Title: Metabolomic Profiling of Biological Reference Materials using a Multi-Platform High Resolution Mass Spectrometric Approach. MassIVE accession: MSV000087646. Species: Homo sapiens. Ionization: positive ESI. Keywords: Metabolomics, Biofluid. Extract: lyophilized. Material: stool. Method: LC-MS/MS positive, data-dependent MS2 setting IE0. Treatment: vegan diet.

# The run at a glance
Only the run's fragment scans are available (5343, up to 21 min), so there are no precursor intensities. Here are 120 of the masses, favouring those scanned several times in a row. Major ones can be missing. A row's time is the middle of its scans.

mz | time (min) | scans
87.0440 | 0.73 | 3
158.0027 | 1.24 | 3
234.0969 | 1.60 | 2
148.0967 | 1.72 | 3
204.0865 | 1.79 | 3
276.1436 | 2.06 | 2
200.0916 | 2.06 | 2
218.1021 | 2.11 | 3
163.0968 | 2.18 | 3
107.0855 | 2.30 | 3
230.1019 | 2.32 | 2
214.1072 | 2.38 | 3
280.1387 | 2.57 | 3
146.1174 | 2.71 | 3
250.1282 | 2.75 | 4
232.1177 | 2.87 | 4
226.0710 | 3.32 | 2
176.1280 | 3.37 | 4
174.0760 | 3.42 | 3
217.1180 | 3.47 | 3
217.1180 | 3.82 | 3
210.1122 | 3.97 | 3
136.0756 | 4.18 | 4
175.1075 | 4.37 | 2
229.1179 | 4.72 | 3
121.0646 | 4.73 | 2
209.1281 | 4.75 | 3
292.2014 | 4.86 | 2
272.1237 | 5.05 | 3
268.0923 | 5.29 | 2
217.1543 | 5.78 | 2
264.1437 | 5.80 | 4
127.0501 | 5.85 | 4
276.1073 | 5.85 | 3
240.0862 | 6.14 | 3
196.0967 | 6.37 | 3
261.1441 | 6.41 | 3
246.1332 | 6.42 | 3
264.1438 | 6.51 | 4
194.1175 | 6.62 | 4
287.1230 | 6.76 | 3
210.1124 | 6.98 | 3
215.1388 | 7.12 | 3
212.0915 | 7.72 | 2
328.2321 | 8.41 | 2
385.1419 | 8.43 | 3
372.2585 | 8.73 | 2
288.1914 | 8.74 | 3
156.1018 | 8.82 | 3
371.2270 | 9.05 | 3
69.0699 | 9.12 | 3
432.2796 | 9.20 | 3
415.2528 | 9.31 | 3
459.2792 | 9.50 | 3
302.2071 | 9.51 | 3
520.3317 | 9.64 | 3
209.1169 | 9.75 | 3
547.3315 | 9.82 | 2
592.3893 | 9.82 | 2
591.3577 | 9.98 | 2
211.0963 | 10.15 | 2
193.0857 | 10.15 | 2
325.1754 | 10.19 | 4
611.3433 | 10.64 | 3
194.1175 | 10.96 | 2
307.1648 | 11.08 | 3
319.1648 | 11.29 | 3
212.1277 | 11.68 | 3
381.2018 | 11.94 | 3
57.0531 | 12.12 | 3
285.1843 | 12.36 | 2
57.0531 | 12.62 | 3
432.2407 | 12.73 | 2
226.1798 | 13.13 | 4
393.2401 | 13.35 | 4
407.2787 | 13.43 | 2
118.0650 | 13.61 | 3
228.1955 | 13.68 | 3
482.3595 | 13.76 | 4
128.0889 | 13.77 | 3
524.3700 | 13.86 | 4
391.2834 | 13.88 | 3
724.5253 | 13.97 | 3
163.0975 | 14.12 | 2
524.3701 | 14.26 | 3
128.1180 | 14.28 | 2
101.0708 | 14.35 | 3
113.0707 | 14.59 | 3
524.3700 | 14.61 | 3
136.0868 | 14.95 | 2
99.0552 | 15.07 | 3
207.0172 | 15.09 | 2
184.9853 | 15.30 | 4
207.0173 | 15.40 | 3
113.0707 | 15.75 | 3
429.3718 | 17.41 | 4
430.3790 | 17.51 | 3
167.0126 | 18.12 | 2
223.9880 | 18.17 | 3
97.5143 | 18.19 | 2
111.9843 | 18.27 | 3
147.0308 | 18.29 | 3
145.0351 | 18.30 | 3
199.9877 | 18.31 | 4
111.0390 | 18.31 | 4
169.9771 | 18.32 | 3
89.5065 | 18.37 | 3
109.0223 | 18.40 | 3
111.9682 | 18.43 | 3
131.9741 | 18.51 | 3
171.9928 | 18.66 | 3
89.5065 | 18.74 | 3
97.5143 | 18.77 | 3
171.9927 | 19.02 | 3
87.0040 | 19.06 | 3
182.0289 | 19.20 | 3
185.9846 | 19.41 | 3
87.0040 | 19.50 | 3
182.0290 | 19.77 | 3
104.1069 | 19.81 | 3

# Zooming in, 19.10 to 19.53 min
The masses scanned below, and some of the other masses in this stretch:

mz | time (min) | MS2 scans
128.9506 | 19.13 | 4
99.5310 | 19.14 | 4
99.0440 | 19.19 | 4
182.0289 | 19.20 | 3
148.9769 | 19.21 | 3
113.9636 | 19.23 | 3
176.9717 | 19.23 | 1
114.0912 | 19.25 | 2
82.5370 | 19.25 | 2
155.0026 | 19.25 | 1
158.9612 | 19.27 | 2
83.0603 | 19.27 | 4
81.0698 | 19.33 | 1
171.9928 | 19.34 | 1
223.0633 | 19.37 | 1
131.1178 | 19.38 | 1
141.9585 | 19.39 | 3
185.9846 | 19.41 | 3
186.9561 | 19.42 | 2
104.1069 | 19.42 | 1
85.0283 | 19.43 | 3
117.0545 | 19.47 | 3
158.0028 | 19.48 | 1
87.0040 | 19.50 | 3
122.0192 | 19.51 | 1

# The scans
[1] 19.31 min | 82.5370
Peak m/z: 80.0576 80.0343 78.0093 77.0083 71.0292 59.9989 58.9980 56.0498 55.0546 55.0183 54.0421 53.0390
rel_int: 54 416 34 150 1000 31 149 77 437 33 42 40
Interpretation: Formula: undetermined. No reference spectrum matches.

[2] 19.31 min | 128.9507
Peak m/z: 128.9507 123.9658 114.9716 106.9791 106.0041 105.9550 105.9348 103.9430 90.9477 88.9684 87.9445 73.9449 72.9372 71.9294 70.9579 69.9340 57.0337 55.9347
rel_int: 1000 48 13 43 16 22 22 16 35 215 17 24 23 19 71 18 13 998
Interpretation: Likely inorganic or metal-containing ion. Estimated probability 0.80.

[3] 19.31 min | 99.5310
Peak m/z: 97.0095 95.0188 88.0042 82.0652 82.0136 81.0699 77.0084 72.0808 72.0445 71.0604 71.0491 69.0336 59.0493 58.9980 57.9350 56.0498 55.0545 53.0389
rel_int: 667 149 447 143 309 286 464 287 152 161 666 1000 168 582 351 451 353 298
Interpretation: Formula: undetermined. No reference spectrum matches.

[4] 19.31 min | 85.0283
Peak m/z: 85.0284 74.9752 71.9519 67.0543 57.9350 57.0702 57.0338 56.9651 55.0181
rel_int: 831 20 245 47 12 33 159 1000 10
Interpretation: C4H5O2+; most likely C4H4O2 as [M+H]+. No structure assigned.

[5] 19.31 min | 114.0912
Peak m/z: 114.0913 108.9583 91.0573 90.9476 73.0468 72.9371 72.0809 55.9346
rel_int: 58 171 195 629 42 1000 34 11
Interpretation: Ion formula probably C6H12NO+. Much of the strong signal is not assigned to this ion.

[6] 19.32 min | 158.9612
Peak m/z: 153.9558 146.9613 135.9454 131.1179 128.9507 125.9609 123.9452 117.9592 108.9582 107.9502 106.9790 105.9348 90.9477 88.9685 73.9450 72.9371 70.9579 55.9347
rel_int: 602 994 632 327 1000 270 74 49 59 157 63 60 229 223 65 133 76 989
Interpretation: Likely inorganic or metal-containing ion. Estimated probability 0.80.

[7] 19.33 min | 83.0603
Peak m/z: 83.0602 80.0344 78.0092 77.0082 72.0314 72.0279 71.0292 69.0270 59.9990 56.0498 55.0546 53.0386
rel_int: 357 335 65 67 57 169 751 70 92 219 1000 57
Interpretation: C4H7N2+; most likely C4H6N2 as [M+H]+. No structure assigned.

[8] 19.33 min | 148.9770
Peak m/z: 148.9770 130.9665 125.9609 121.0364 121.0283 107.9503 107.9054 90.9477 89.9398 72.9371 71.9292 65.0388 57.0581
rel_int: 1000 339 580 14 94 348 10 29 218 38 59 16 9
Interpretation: Likely inorganic or metal-containing ion. Estimated probability 0.80.

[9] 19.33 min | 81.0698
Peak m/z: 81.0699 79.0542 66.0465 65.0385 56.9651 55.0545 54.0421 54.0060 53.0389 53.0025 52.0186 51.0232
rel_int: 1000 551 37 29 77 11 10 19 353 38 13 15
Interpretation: Ion formula C6H9+; adduct and structure open.

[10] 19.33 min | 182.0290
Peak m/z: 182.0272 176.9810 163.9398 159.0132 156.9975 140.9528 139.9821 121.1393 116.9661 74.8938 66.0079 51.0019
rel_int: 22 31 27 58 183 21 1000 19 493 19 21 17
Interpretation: Likely inorganic or metal-containing ion. Estimated probability 0.80.

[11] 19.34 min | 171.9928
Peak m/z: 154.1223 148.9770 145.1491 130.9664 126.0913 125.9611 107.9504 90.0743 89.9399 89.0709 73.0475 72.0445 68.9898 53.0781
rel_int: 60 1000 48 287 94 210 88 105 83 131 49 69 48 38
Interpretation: Likely inorganic or metal-containing ion. Estimated probability 0.80.

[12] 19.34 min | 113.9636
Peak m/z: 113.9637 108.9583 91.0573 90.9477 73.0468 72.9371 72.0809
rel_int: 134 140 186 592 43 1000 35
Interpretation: Probably not a sample metabolite as such: iron adduct ion, FeC2H4NO+. Estimated probability 0.97.

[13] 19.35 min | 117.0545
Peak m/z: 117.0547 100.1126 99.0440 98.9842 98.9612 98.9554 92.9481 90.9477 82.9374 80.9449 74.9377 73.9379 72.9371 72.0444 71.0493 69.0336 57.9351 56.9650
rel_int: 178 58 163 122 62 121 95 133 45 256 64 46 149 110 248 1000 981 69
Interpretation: C5H9O3+; most likely C5H8O3 as [M+H]+. No structure assigned.

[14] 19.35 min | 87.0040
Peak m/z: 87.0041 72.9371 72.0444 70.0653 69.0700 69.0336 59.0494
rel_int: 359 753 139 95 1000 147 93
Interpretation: Formula: undetermined. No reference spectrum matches.

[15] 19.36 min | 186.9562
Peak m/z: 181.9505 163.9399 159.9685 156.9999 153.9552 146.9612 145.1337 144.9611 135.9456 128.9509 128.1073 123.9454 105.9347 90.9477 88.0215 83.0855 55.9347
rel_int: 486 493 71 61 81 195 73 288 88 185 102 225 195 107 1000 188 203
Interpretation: Likely inorganic or metal-containing ion. Estimated probability 0.80.

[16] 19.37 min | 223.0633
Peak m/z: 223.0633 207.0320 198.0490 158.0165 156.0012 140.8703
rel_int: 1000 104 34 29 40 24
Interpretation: Likely siloxane background ion. This scan alone may not settle the call. Estimated probability 0.93.

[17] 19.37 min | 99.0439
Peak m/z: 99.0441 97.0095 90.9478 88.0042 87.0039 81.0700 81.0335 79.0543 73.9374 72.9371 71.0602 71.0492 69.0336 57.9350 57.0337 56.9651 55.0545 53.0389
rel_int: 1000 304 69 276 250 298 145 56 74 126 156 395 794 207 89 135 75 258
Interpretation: Ion formula C5H7O2+; adduct and structure open.

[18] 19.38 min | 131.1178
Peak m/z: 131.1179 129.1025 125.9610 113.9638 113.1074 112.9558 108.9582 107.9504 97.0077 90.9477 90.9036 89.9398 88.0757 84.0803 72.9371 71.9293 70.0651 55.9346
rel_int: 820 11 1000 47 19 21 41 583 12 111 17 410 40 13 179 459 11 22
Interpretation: Ion formula C6H15N2O+; adduct and structure open. Much of the strong signal is not assigned to this ion.

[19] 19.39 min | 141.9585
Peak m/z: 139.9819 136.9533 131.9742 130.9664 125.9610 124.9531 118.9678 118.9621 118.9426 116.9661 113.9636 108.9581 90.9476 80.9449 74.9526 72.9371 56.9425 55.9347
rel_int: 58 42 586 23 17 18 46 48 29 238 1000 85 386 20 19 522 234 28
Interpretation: Likely inorganic or metal-containing ion. Estimated probability 0.80.

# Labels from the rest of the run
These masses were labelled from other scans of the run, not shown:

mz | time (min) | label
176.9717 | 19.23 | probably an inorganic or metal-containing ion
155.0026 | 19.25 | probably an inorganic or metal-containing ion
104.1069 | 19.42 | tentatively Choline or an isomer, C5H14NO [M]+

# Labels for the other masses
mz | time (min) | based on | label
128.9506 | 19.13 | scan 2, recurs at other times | probably an inorganic or metal-containing ion (perhaps background, or a peak's tail)
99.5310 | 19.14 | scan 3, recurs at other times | unknown (perhaps background, or a peak's tail)
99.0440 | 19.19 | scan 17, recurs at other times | probably C5H7O2+ (perhaps background, or a peak's tail)
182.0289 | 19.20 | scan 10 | probably an inorganic or metal-containing ion
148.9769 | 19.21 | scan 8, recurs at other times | probably an inorganic or metal-containing ion (perhaps background, or a peak's tail)
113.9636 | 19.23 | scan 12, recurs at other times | probably an iron adduct ion (perhaps background, or a peak's tail)
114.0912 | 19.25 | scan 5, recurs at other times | tentatively C6H12NO+ (the spectrum may be mixed) (perhaps background, or a peak's tail)
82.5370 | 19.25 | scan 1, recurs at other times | unknown (perhaps background, or a peak's tail)
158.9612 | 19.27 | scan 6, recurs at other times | probably an inorganic or metal-containing ion (perhaps background, or a peak's tail)
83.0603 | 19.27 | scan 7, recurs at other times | probably C4H6N2 [M+H]+ (perhaps background, or a peak's tail)
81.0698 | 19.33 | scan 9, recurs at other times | probably C6H9+ (perhaps background, or a peak's tail)
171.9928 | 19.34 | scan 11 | probably an inorganic or metal-containing ion
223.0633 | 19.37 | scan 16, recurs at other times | probably a siloxane background ion (perhaps background, or a peak's tail)
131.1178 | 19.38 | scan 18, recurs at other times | probably C6H15N2O+ (the spectrum may be mixed) (perhaps background, or a peak's tail)
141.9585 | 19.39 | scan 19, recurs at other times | probably an inorganic or metal-containing ion (perhaps background, or a peak's tail)
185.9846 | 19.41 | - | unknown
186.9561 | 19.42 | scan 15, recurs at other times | probably an inorganic or metal-containing ion (perhaps background, or a peak's tail)
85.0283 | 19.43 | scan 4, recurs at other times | probably C4H4O2 [M+H]+ (perhaps background, or a peak's tail)
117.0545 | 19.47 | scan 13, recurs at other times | probably C5H8O3 [M+H]+ (perhaps background, or a peak's tail)
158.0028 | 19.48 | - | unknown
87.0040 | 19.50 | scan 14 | unknown
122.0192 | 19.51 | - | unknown